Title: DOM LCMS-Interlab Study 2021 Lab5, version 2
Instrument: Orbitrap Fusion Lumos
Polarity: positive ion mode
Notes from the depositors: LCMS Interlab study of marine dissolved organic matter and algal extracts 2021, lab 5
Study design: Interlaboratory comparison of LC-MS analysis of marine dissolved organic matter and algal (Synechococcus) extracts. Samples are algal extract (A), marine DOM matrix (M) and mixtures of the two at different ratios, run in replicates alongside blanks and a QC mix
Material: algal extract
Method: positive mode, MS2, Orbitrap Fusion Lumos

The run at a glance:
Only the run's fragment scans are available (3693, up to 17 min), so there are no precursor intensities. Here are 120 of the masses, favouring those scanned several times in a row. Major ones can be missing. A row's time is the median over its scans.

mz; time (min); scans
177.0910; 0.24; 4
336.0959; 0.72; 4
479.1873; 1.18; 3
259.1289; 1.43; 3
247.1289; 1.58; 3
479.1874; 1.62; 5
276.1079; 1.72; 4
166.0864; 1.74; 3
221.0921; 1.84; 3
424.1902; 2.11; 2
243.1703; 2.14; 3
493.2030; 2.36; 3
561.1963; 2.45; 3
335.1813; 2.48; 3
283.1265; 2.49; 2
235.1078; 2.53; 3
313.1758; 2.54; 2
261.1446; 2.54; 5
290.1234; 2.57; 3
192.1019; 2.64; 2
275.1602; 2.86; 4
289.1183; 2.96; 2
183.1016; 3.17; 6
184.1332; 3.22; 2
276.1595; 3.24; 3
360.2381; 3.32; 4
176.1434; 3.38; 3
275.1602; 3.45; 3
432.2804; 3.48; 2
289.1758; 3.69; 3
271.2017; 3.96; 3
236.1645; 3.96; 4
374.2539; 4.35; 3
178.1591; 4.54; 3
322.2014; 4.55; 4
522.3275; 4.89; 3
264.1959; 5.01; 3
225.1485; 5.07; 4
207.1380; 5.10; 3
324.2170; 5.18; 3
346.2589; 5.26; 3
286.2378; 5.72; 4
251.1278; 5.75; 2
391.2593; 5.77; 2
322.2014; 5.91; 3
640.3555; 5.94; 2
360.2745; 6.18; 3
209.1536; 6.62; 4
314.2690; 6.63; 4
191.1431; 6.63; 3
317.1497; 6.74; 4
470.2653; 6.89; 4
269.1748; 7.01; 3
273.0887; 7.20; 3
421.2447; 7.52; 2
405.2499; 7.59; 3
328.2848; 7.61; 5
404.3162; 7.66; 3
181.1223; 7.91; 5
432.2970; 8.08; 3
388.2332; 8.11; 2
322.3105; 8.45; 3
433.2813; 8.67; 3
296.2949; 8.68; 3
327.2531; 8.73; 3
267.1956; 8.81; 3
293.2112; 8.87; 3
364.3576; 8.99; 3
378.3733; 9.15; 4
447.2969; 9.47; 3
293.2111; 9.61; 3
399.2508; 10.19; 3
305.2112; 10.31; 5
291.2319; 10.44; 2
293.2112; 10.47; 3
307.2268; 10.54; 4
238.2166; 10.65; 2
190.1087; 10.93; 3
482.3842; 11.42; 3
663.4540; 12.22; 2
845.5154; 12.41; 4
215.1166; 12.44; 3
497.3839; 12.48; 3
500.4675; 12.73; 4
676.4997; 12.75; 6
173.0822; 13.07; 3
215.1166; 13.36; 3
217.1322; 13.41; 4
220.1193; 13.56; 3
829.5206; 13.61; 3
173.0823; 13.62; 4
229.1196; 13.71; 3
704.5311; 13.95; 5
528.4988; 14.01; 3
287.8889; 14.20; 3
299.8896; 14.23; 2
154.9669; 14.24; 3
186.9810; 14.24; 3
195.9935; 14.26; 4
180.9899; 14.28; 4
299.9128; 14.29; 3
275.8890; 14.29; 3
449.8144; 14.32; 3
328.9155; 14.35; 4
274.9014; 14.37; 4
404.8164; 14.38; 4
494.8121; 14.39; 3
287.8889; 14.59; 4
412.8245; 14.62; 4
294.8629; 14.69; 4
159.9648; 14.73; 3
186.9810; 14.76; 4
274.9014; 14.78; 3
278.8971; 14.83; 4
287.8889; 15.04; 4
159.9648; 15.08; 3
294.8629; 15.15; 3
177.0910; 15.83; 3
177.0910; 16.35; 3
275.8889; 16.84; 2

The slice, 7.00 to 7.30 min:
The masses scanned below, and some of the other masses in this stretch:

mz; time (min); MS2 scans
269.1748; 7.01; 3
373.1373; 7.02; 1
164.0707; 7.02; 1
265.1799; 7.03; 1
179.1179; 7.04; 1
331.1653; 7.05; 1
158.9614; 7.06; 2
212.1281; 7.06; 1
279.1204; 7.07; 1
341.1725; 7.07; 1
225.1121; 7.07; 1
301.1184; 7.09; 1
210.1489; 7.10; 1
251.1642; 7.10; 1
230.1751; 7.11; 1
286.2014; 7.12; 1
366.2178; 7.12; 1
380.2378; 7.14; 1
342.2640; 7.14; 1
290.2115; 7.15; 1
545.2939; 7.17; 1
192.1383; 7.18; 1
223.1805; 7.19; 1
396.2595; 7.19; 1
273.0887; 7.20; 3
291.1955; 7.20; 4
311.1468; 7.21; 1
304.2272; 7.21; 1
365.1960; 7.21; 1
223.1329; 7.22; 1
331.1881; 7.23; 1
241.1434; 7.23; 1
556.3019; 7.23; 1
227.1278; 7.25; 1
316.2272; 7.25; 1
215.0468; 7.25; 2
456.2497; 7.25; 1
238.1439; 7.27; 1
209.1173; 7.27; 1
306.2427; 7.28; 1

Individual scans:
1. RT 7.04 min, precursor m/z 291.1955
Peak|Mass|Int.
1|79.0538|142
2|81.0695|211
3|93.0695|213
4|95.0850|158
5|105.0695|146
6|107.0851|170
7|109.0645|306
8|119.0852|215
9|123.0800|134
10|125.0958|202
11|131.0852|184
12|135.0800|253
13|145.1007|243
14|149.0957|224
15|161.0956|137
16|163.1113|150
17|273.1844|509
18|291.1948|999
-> Ion formula C18H27O3+; adduct and structure open.
Peak formulas, by exact mass: m/z 79.0538 C6H7+; m/z 81.0695 C6H9+; m/z 93.0695 C7H9+ loss of C11H18O3; m/z 95.0850 C7H11+ loss of C11H16O3; m/z 105.0695 C8H9+ loss of C10H18O3; m/z 107.0851 C8H11+ loss of C10H16O3; m/z 109.0645 C7H9O+ loss of C11H18O2; m/z 119.0852 C9H11+ loss of C9H16O3; m/z 123.0800 C8H11O+ loss of C10H16O2; m/z 125.0958 C8H13O+ loss of C10H14O2; m/z 131.0852 C10H11+ loss of C8H16O3; m/z 135.0800 C9H11O+ loss of C9H16O2; m/z 145.1007 C11H13+ loss of C7H14O3; m/z 149.0957 C10H13O+ loss of C8H14O2; m/z 161.0956 C11H13O+ loss of C7H14O2; m/z 163.1113 C11H15O+ loss of C7H12O2; m/z 273.1844 C18H25O2+ loss of H2O; m/z 291.1948 precursor

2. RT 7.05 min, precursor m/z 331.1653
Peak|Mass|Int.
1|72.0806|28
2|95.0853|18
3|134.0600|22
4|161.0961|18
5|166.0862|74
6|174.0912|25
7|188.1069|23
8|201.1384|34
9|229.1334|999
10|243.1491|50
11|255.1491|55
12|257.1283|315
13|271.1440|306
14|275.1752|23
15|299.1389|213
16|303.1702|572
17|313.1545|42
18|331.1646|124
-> C18H23N2O4+; most likely C18H22N2O4 as [M+H]+. No structure assigned.
Peak formulas, by exact mass: m/z 166.0862 C9H12NO2+ loss of C9H11NO2; m/z 229.1334 C14H17N2O+ loss of C4H6O3; m/z 243.1491 C15H19N2O+ loss of C3H4O3; m/z 255.1491 C16H19N2O+ loss of C2H4O3; m/z 257.1283 C15H17N2O2+ loss of C3H6O2; m/z 271.1440 C16H19N2O2+ loss of C2H4O2; m/z 299.1389 C17H19N2O3+ loss of CH4O; m/z 303.1702 C17H23N2O3+ loss of CO; m/z 313.1545 C18H21N2O3+ loss of H2O; m/z 331.1646 precursor

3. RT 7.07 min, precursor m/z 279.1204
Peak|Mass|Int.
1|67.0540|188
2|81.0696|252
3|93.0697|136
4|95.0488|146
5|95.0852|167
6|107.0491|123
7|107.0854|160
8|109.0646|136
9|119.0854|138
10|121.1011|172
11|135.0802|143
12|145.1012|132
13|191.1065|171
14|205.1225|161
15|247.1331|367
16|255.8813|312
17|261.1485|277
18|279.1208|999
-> Ion formula C13H20NaO5+; adduct and structure open. This ion alone may not settle the call.
Peak formulas, by exact mass: m/z 67.0540 C5H7+; m/z 81.0696 C6H9+ loss of C7H11NaO5; m/z 93.0697 C7H9+ loss of C6H11NaO5; m/z 95.0488 C6H7O+ loss of C7H13NaO4; m/z 95.0852 C7H11+ loss of C6H9NaO5; m/z 107.0491 C7H7O+ loss of C6H13NaO4; m/z 107.0854 C8H11+ loss of C5H9NaO5; m/z 109.0646 C7H9O+ loss of C6H11NaO4; m/z 119.0854 C9H11+ loss of C4H9NaO5; m/z 121.1011 C9H13+ loss of C4H7NaO5; m/z 135.0802 C9H11O+ loss of C4H9NaO4; m/z 145.1012 C11H13+; m/z 191.1065 C12H15O2+; m/z 205.1225 C13H17O2+; m/z 279.1208 precursor

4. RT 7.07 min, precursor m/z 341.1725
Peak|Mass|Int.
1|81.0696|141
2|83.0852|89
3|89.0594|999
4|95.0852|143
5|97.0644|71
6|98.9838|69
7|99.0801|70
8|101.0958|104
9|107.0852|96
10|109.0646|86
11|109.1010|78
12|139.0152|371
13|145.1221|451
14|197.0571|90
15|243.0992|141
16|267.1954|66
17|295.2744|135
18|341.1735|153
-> Ion formula probably C14H30O7P+.
Peak formulas, by exact mass: m/z 81.0696 C6H9+; m/z 83.0852 C6H11+; m/z 89.0594 C4H9O2+; m/z 95.0852 C7H11+; m/z 97.0644 C6H9O+; m/z 98.9838 H4O4P+; m/z 99.0801 C6H11O+; m/z 101.0958 C6H13O+; m/z 107.0852 C8H11+; m/z 109.0646 C7H9O+; m/z 109.1010 C8H13+; m/z 139.0152 C3H8O4P+; m/z 145.1221 C8H17O2+ loss of C6H13O5P; m/z 197.0571 C6H14O5P+ loss of C8H16O2; m/z 243.0992 C8H20O6P+ loss of C6H10O; m/z 341.1735 precursor

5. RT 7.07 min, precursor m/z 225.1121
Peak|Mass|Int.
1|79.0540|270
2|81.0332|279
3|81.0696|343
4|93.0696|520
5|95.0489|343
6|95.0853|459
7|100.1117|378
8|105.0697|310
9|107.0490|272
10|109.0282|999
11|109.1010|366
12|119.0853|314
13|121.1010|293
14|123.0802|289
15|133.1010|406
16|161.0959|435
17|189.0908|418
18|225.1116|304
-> Ion formula C12H17O4+; adduct and structure open.
Peak formulas, by exact mass: m/z 79.0540 C6H7+ loss of C6H10O4; m/z 81.0332 C5H5O+ loss of C7H12O3; m/z 81.0696 C6H9+ loss of C6H8O4; m/z 93.0696 C7H9+ loss of C5H8O4; m/z 95.0489 C6H7O+ loss of C6H10O3; m/z 95.0853 C7H11+ loss of C5H6O4; m/z 105.0697 C8H9+ loss of C4H8O4; m/z 107.0490 C7H7O+ loss of C5H10O3; m/z 109.0282 C6H5O2+ loss of C6H12O2; m/z 109.1010 C8H13+ loss of C4H4O4; m/z 119.0853 C9H11+ loss of C3H6O4; m/z 121.1010 C9H13+ loss of C3H4O4; m/z 123.0802 C8H11O+ loss of C4H6O3; m/z 133.1010 C10H13+ loss of C2H4O4; m/z 161.0959 C11H13O+ loss of CH2O2 + H2O; m/z 189.0908 C12H13O2+ loss of 2 H2O; m/z 225.1116 precursor

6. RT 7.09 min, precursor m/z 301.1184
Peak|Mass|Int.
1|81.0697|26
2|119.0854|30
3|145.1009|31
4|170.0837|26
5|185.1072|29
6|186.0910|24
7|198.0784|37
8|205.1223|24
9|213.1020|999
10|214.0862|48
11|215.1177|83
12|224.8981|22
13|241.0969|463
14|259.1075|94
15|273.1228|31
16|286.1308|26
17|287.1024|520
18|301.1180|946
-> C16H17N2O4+; most likely C16H16N2O4 as [M+H]+. No structure assigned.
Peak formulas, by exact mass: m/z 213.1020 C13H13N2O+ loss of C3H4O3; m/z 214.0862 C13H12NO2+ loss of C3H5NO2; m/z 215.1177 C13H15N2O+ loss of C3H2O3; m/z 241.0969 C14H13N2O2+ loss of C2H4O2; m/z 259.1075 C14H15N2O3+ loss of C2H2O; m/z 287.1024 C15H15N2O4+ loss of CH2; m/z 301.1180 precursor

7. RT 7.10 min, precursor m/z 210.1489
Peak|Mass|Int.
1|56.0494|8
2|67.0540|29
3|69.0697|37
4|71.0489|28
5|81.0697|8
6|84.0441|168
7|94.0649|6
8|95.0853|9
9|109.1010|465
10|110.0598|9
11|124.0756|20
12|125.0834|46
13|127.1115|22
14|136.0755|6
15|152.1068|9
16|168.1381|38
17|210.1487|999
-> C12H20NO2+; most likely C12H19NO2 as [M+H]+. No structure assigned.
Peak formulas, by exact mass: m/z 67.0540 C5H7+ loss of C7H13NO2; m/z 69.0697 C5H9+ loss of C7H11NO2; m/z 71.0489 C4H7O+ loss of C8H13NO; m/z 84.0441 C4H6NO+ loss of C8H14O; m/z 109.1010 C8H13+ loss of C4H7NO2; m/z 124.0756 C7H10NO+ loss of C5H10O; m/z 127.1115 C8H15O+ loss of C4H5NO; m/z 168.1381 C10H18NO+ loss of C2H2O; m/z 210.1487 precursor

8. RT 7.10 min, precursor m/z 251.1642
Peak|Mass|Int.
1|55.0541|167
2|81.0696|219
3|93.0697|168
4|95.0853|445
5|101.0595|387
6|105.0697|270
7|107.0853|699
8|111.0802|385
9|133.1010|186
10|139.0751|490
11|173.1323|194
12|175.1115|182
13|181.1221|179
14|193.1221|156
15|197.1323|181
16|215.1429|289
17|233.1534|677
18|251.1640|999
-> Ion formula C15H23O3+; adduct and structure open.
Peak formulas, by exact mass: m/z 55.0541 C4H7+ loss of C11H16O3; m/z 81.0696 C6H9+ loss of C9H14O3; m/z 93.0697 C7H9+ loss of C8H14O3; m/z 95.0853 C7H11+ loss of C8H12O3; m/z 101.0595 C5H9O2+ loss of C10H14O; m/z 105.0697 C8H9+ loss of C7H14O3; m/z 107.0853 C8H11+ loss of C7H12O3; m/z 111.0802 C7H11O+ loss of C8H12O2; m/z 133.1010 C10H13+ loss of C5H10O3; m/z 139.0751 C8H11O2+ loss of C7H12O; m/z 173.1323 C13H17+ loss of C2H6O3; m/z 175.1115 C12H15O+ loss of C3H8O2; m/z 181.1221 C11H17O2+ loss of C4H6O; m/z 193.1221 C12H17O2+ loss of C3H6O; m/z 197.1323 C15H17+ loss of 3 H2O; m/z 215.1429 C15H19O+ loss of 2 H2O; m/z 233.1534 C15H21O2+ loss of H2O; m/z 251.1640 precursor

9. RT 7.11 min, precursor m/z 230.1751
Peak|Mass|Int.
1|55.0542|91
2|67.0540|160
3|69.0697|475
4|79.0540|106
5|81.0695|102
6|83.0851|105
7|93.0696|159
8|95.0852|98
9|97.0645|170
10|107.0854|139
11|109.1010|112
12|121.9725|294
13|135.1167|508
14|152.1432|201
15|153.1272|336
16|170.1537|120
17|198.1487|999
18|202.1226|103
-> C12H24NO3+; most likely C12H23NO3 as [M+H]+. No structure assigned. Class: Fatty Acyls.
Peak formulas, by exact mass: m/z 55.0542 C4H7+ loss of C8H17NO3; m/z 67.0540 C5H7+ loss of C7H17NO3; m/z 69.0697 C5H9+ loss of C7H15NO3; m/z 79.0540 C6H7+; m/z 81.0695 C6H9+ loss of C6H15NO3; m/z 83.0851 C6H11+ loss of C6H13NO3; m/z 93.0696 C7H9+; m/z 95.0852 C7H11+ loss of C5H13NO3; m/z 97.0645 C6H9O+ loss of C6H15NO2; m/z 107.0854 C8H11+; m/z 109.1010 C8H13+ loss of C4H11NO3; m/z 135.1167 C10H15+; m/z 152.1432 C10H18N+ loss of C2H6O3; m/z 153.1272 C10H17O+ loss of C2H7NO2; m/z 170.1537 C10H20NO+ loss of C2H4O2; m/z 198.1487 C11H20NO2+ loss of CH4O

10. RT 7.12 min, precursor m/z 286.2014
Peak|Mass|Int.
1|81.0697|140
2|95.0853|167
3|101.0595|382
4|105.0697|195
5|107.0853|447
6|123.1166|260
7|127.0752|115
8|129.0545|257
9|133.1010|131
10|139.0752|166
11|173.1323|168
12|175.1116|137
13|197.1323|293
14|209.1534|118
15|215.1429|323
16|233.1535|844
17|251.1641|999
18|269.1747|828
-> Ion formula C15H28NO4+; adduct and structure open.
Peak formulas, by exact mass: m/z 81.0697 C6H9+; m/z 95.0853 C7H11+ loss of C8H17NO4; m/z 101.0595 C5H9O2+ loss of C10H19NO2; m/z 105.0697 C8H9+; m/z 107.0853 C8H11+ loss of C7H17NO4; m/z 123.1166 C9H15+ loss of C6H13NO4; m/z 127.0752 C7H11O2+ loss of C8H17NO2; m/z 129.0545 C6H9O3+ loss of C9H19NO; m/z 133.1010 C10H13+; m/z 139.0752 C8H11O2+ loss of C7H17NO2; m/z 173.1323 C13H17+; m/z 175.1116 C12H15O+; m/z 197.1323 C15H17+; m/z 209.1534 C13H21O2+ loss of C2H7NO2; m/z 215.1429 C15H19O+; m/z 233.1535 C15H21O2+ loss of 2 H2O + NH3; m/z 251.1641 C15H23O3+ loss of H2O + NH3; m/z 269.1747 C15H25O4+ loss of NH3

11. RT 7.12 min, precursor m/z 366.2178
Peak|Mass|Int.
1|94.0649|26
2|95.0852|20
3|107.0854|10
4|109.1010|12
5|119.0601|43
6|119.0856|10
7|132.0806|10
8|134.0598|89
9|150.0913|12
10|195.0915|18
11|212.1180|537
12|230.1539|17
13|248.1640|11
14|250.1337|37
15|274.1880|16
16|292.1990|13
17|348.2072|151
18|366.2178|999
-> C22H28N3O2+; most likely C22H27N3O2 as [M+H]+. No structure assigned. Class: Benzene and substituted derivatives.
Peak formulas, by exact mass: m/z 94.0649 C6H8N+; m/z 119.0601 C7H7N2+; m/z 134.0598 C8H8NO+; m/z 212.1180 C13H14N3+ loss of C9H14O2; m/z 250.1337 C16H16N3+ loss of C6H12O2; m/z 348.2072 C22H26N3O+ loss of H2O; m/z 366.2178 precursor

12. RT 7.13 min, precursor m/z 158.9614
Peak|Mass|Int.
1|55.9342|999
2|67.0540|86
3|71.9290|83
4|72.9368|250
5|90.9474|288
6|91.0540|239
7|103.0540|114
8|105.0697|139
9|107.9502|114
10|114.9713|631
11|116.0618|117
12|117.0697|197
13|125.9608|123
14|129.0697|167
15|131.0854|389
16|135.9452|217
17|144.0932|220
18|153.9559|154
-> Likely salt cluster ion.

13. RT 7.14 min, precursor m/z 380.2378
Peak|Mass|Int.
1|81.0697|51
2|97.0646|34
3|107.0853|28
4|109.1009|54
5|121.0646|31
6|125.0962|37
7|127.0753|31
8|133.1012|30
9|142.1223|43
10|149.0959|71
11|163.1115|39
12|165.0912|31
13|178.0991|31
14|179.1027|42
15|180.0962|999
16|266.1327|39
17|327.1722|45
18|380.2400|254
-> By mass alone: 149.0959 C10H13O+, 109.1009 C8H13+, 81.0697 C6H9+. No confident formula. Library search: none.

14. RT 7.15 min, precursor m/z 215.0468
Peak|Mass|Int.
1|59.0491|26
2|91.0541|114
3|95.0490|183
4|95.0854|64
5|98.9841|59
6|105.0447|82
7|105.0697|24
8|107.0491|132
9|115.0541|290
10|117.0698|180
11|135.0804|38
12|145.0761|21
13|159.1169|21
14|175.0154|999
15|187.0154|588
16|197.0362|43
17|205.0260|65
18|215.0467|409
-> C9H12O4P+; most likely C9H11O4P as [M+H]+. No structure assigned.
Peak formulas, by exact mass: m/z 91.0541 C7H7+ loss of C2H5O4P; m/z 95.0490 C6H7O+ loss of C3H5O3P; m/z 95.0854 C7H11+ loss of C2HO4P; m/z 98.9841 H4O4P+ loss of C9H8; m/z 107.0491 C7H7O+ loss of C2H5O3P; m/z 115.0541 C9H7+; m/z 117.0698 C9H9+ loss of H3PO4; m/z 175.0154 C6H8O4P+ loss of C3H4; m/z 187.0154 C7H8O4P+ loss of C2H4; m/z 197.0362 C9H10O3P+ loss of H2O; m/z 215.0467 precursor

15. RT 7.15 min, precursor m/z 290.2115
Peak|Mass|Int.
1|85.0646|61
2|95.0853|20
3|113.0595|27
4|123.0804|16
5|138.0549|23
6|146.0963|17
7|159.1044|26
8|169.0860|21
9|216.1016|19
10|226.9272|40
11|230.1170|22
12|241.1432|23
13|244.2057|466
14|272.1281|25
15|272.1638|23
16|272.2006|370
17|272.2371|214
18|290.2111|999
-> C18H28NO2+; most likely C18H27NO2 as [M+H]+. No structure assigned.
Peak formulas, by exact mass: m/z 85.0646 C5H9O+; m/z 95.0853 C7H11+ loss of C11H17NO2; m/z 113.0595 C6H9O2+ loss of C12H19N; m/z 138.0549 C7H8NO2+ loss of C11H20; m/z 244.2057 C17H26N+ loss of CH2O2; m/z 272.2006 C18H26NO+ loss of H2O; m/z 290.2111 precursor

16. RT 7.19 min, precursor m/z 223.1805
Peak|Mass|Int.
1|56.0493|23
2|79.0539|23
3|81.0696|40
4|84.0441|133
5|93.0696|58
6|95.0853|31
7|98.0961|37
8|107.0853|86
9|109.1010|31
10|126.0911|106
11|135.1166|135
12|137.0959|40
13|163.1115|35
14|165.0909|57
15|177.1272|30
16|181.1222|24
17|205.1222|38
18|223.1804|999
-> Candidate ion formulas, none certain: C13H23N2O+ 0.75. If right, neutral C13H22N2O, [M+H]+. Under C13H23N2O+: fragment formulas: 177.1272 C12H17O+, 163.1115 C11H15O+, 137.0959 C9H13O+, 135.1166 C10H15+, 126.0911 C7H12NO+, 109.1010 C8H13+, 107.0853 C8H11+, 98.0961 C6H12N+, 95.0853 C7H11+, 93.0696 C7H9+, 84.0441 C4H6NO+, 81.0696 C6H9+, 79.0539 C6H7+, 56.0493 C3H6N+. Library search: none.

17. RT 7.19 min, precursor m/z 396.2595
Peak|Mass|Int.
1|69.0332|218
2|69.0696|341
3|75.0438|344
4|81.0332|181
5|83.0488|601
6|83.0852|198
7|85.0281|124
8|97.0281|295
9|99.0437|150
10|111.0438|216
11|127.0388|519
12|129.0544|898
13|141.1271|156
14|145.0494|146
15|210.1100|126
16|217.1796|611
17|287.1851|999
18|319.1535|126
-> C18H38NO8+; most likely C18H34O8 as [M+NH4]+. No structure assigned.
Peak formulas, by exact mass: m/z 69.0332 C4H5O+; m/z 69.0696 C5H9+; m/z 75.0438 C3H7O2+; m/z 81.0332 C5H5O+; m/z 83.0488 C5H7O+; m/z 83.0852 C6H11+; m/z 85.0281 C4H5O2+; m/z 97.0281 C5H5O2+; m/z 99.0437 C5H7O2+; m/z 111.0438 C6H7O2+; m/z 127.0388 C6H7O3+; m/z 129.0544 C6H9O3+; m/z 141.1271 C9H17O+; m/z 145.0494 C6H9O4+; m/z 217.1796 C12H25O3+ loss of C6H13NO5; m/z 287.1851 C15H27O5+

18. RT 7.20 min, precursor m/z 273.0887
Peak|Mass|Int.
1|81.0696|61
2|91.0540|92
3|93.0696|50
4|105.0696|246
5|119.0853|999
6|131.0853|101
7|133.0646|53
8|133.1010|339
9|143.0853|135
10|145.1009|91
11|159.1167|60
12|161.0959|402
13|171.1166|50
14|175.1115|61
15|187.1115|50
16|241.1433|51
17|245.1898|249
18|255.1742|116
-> Ion formula probably C12H18O5P+. This scan alone may not settle the call.
Peak formulas, by exact mass: m/z 81.0696 C6H9+ loss of C6H9O5P; m/z 91.0540 C7H7+ loss of C5H11O5P; m/z 93.0696 C7H9+ loss of C5H9O5P; m/z 105.0696 C8H9+ loss of C4H9O5P; m/z 119.0853 C9H11+ loss of C3H7O5P; m/z 131.0853 C10H11+ loss of C2H7O5P; m/z 133.0646 C9H9O+ loss of C3H9O4P; m/z 133.1010 C10H13+ loss of C2H5O5P; m/z 143.0853 C11H11+; m/z 145.1009 C11H13+ loss of CH5O5P; m/z 161.0959 C11H13O+ loss of CH5O4P; m/z 175.1115 C12H15O+ loss of H3PO4

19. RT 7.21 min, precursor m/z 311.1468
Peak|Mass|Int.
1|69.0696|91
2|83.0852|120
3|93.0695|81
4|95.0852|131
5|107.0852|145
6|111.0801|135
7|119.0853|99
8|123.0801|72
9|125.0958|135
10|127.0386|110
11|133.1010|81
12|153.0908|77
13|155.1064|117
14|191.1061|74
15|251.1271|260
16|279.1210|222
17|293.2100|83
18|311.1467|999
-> Ion formula probably C14H24NaO6+. This ion alone may not settle the call.
Peak formulas, by exact mass: m/z 69.0696 C5H9+; m/z 83.0852 C6H11+; m/z 93.0695 C7H9+; m/z 95.0852 C7H11+; m/z 107.0852 C8H11+; m/z 111.0801 C7H11O+; m/z 119.0853 C9H11+; m/z 123.0801 C8H11O+ loss of C6H13NaO5; m/z 125.0958 C8H13O+ loss of C6H11NaO5; m/z 127.0386 C6H7O3+ loss of C8H17NaO3; m/z 133.1010 C10H13+; m/z 153.0908 C9H13O2+ loss of C5H11NaO4; m/z 155.1064 C9H15O2+ loss of C5H9NaO4; m/z 191.1061 C12H15O2+; m/z 251.1271 C14H19O4+; m/z 311.1467 precursor

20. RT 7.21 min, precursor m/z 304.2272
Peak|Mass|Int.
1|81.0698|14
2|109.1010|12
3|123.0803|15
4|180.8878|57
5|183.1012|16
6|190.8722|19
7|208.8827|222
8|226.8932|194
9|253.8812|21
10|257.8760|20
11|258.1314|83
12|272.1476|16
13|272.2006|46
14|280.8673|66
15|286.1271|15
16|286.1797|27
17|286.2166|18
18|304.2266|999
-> Mass differences fit CH4O to 272.2006. By mass alone: 123.0803 C8H11O+, 109.1010 C8H13+, 81.0698 C6H9+. No confident formula. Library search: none.

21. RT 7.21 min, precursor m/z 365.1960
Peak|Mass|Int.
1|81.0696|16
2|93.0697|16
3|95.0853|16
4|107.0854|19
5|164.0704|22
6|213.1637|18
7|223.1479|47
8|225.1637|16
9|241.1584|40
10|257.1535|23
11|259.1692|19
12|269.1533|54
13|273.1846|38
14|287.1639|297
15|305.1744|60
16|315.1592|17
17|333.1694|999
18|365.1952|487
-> C20H29O6+; most likely C20H28O6 as [M+H]+. No structure assigned.
Peak formulas, by exact mass: m/z 223.1479 C17H19+; m/z 269.1533 C18H21O2+; m/z 287.1639 C18H23O3+ loss of C2H6O3; m/z 305.1744 C18H25O4+ loss of C2H4O2; m/z 333.1694 C19H25O5+ loss of CH4O; m/z 365.1952 precursor

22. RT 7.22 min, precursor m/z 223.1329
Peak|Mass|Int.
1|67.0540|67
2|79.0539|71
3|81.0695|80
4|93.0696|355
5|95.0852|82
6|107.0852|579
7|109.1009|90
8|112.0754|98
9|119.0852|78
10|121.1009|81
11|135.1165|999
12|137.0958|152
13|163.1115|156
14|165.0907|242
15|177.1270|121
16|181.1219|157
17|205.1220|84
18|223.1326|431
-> Level 3: related to the [M+H]+ ion of Dihydroactinidiolide, CC1(C)CCCC2(C)OC(=O)C=C12, with +C2H2O (+42.0106 Da). 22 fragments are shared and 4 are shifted. Ion C13H19O3+, neutral C13H18O3. The formula is firmer than the structure.
Peak formulas, by exact mass: m/z 67.0540 C5H7+ loss of C8H12O3; m/z 79.0539 C6H7+ loss of C7H12O3; m/z 81.0695 C6H9+ loss of C7H10O3; m/z 93.0696 C7H9+ loss of C6H10O3; m/z 95.0852 C7H11+ loss of C6H8O3; m/z 107.0852 C8H11+ loss of C5H8O3; m/z 109.1009 C8H13+ loss of C5H6O3; m/z 119.0852 C9H11+ loss of C4H8O3; m/z 121.1009 C9H13+ loss of C4H6O3; m/z 135.1165 C10H15+ loss of C3H4O3; m/z 137.0958 C9H13O+ loss of C4H6O2; m/z 163.1115 C11H15O+ loss of C2H4O2; m/z 165.0907 C10H13O2+ loss of C3H6O; m/z 177.1270 C12H17O+ loss of CH2O2; m/z 181.1219 C11H17O2+ loss of C2H2O; m/z 205.1220 C13H17O2+ loss of H2O; m/z 223.1326 precursor

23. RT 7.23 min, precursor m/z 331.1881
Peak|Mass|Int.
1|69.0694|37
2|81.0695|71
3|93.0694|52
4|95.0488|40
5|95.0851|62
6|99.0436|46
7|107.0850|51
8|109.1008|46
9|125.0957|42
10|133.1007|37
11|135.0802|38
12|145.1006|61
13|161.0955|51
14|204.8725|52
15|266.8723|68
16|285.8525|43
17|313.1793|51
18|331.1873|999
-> Ion formula C18H28NaO4+; adduct and structure open. This ion alone may not settle the call.
Peak formulas, by exact mass: m/z 69.0694 C5H9+; m/z 81.0695 C6H9+; m/z 93.0694 C7H9+; m/z 95.0488 C6H7O+; m/z 95.0851 C7H11+; m/z 99.0436 C5H7O2+; m/z 107.0850 C8H11+; m/z 109.1008 C8H13+; m/z 125.0957 C8H13O+; m/z 133.1007 C10H13+ loss of C8H15NaO4; m/z 135.0802 C9H11O+ loss of C9H17NaO3; m/z 145.1006 C11H13+ loss of C7H15NaO4; m/z 161.0955 C11H13O+ loss of C7H15NaO3; m/z 331.1873 precursor

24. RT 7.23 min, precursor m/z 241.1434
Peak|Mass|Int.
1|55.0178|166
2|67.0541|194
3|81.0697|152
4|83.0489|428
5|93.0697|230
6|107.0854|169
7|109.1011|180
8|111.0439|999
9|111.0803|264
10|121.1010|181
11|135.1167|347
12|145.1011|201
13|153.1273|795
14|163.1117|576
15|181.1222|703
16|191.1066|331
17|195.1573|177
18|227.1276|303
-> C13H21O4+; most likely C13H20O4 as [M+H]+. No structure assigned.
Peak formulas, by exact mass: m/z 55.0178 C3H3O+ loss of C10H18O3; m/z 67.0541 C5H7+ loss of C8H14O4; m/z 81.0697 C6H9+ loss of C7H12O4; m/z 83.0489 C5H7O+ loss of C8H14O3; m/z 93.0697 C7H9+ loss of C6H12O4; m/z 107.0854 C8H11+ loss of C5H10O4; m/z 109.1011 C8H13+ loss of C5H8O4; m/z 111.0439 C6H7O2+ loss of C7H14O2; m/z 111.0803 C7H11O+ loss of C6H10O3; m/z 121.1010 C9H13+ loss of C4H8O4; m/z 135.1167 C10H15+ loss of C3H6O4; m/z 145.1011 C11H13+; m/z 153.1273 C10H17O+ loss of C3H4O3; m/z 163.1117 C11H15O+ loss of C2H6O3; m/z 181.1222 C11H17O2+ loss of C2H4O2; m/z 191.1066 C12H15O2+; m/z 227.1276 C12H19O4+ loss of CH2
Chance of each structure for C13H20O4 [M+H]+: methyl 7-(3-hydroxy-5-oxocyclopenten-1-yl)heptanoate, COC(=O)CCCCCCC1=CC(O)CC1=O 0.09; methyl 7-(2,5-dioxocyclopentyl)heptanoate, COC(=O)CCCCCCC1C(=O)CCC1=O 0.09; methyl 7-(2-methyl-5-oxo-2H-furan-4-yl)heptanoate, COC(=O)CCCCCCC1=CC(C)OC1=O 0.04; methyl 7-(4-hydroxy-5-oxocyclopenten-1-yl)heptanoate, COC(=O)CCCCCCC1=CCC(O)C1=O 0.04; something else 0.74

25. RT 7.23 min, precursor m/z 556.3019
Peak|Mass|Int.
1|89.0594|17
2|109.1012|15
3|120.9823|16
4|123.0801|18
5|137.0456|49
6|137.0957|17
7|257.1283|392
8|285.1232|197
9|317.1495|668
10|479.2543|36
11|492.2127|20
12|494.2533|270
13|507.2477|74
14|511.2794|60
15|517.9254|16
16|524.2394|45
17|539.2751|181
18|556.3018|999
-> Ion formula probably C30H42N3O7+.
Peak formulas, by exact mass: m/z 257.1283 C15H17N2O2+; m/z 285.1232 C16H17N2O3+; m/z 317.1495 C17H21N2O4+; m/z 479.2543 C28H35N2O5+ loss of C2H7NO2; m/z 494.2533 C29H36NO6+ loss of CH6N2O; m/z 507.2477 C29H35N2O6+; m/z 511.2794 C29H39N2O6+ loss of CH3NO; m/z 539.2751 C30H39N2O7+ loss of NH3; m/z 556.3018 precursor

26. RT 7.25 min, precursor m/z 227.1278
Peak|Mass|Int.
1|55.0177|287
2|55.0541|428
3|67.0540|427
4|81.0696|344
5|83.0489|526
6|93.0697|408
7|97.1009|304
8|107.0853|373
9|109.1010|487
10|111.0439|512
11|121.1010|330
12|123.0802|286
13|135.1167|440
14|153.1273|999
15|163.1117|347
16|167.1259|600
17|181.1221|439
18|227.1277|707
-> C12H19O4+; most likely C12H18O4 as [M+H]+. No structure assigned.
Peak formulas, by exact mass: m/z 55.0177 C3H3O+ loss of C9H16O3; m/z 55.0541 C4H7+ loss of C8H12O4; m/z 67.0540 C5H7+ loss of C7H12O4; m/z 81.0696 C6H9+ loss of C6H10O4; m/z 83.0489 C5H7O+ loss of C7H12O3; m/z 93.0697 C7H9+ loss of C5H10O4; m/z 97.1009 C7H13+ loss of C5H6O4; m/z 107.0853 C8H11+ loss of C4H8O4; m/z 109.1010 C8H13+ loss of C4H6O4; m/z 111.0439 C6H7O2+ loss of C6H12O2; m/z 121.1010 C9H13+ loss of C3H6O4; m/z 123.0802 C8H11O+ loss of C4H8O3; m/z 135.1167 C10H15+ loss of C2H4O4; m/z 153.1273 C10H17O+ loss of C2H2O3; m/z 163.1117 C11H15O+ loss of CH2O2 + H2O; m/z 181.1221 C11H17O2+ loss of CH2O2; m/z 227.1277 precursor

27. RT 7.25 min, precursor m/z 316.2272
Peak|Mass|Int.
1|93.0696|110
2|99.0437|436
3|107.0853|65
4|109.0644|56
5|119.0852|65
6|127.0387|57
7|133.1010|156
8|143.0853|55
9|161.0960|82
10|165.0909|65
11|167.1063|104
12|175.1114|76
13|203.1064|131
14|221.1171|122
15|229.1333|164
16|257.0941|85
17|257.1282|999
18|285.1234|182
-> Ion formula probably C20H30NO2+. Some main peaks are unassigned, so the spectrum may be mixed.

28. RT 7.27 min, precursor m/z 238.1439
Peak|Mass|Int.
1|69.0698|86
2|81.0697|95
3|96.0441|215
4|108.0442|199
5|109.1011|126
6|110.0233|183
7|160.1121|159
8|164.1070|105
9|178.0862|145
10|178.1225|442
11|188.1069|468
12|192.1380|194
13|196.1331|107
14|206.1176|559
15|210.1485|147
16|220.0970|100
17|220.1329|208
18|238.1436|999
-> Ion formula C13H20NO3+; adduct and structure open.
Peak formulas, by exact mass: m/z 69.0698 C5H9+ loss of C8H11NO3; m/z 81.0697 C6H9+ loss of C7H11NO3; m/z 96.0441 C5H6NO+ loss of C8H14O2; m/z 108.0442 C6H6NO+ loss of C7H14O2; m/z 109.1011 C8H13+ loss of C5H7NO3; m/z 110.0233 C5H4NO2+ loss of C8H16O; m/z 160.1121 C11H14N+ loss of C2H6O3; m/z 164.1070 C10H14NO+ loss of C3H6O2; m/z 178.0862 C10H12NO2+ loss of C3H8O; m/z 178.1225 C11H16NO+ loss of C2H4O2; m/z 188.1069 C12H14NO+; m/z 192.1380 C12H18NO+ loss of CH2O2; m/z 196.1331 C11H18NO2+ loss of C2H2O; m/z 206.1176 C12H16NO2+ loss of CH4O; m/z 210.1485 C12H20NO2+ loss of CO; m/z 220.1329 C13H18NO2+ loss of H2O; m/z 238.1436 precursor

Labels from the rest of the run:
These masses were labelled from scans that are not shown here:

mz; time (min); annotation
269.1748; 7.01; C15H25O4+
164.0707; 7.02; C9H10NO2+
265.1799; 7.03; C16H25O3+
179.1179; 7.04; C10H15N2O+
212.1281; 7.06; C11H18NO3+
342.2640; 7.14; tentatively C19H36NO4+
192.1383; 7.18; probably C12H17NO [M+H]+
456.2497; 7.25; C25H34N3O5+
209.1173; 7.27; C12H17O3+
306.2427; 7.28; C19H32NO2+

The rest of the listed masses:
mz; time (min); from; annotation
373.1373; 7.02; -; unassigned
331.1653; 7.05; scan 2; probably C18H22N2O4 [M+H]+
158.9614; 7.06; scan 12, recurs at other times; probably a salt cluster ion (perhaps background, or a peak's tail)
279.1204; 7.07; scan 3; probably C13H20NaO5+
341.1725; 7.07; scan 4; tentatively C14H30O7P+
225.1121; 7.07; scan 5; C12H17O4+
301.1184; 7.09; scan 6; probably C16H16N2O4 [M+H]+
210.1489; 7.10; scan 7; probably C12H19NO2 [M+H]+
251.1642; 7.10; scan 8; C15H23O3+
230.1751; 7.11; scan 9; probably C12H23NO3 [M+H]+
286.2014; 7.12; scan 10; C15H28NO4+
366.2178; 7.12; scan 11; probably C22H27N3O2 [M+H]+
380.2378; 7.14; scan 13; unassigned
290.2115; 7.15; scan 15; probably C18H27NO2 [M+H]+
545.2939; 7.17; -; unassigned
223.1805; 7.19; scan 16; unassigned
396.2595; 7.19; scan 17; probably C18H34O8 [M+NH4]+
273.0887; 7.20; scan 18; tentatively C12H18O5P+
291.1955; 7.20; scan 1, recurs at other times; C18H27O3+ (perhaps background, or a peak's tail)
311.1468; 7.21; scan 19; tentatively C14H24NaO6+
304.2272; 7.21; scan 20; unassigned
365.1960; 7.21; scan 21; probably C20H28O6 [M+H]+
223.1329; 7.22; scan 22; probably C13H18O3 [M+H]+
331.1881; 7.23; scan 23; probably C18H28NaO4+
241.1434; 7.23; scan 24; probably C13H20O4 [M+H]+
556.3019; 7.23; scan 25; tentatively C30H42N3O7+
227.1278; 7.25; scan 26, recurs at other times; probably C12H18O4 [M+H]+ (perhaps background, or a peak's tail)
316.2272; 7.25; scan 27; tentatively C20H30NO2+ (the spectrum may be mixed)
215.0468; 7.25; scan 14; probably C9H11O4P [M+H]+
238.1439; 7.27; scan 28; C13H20NO3+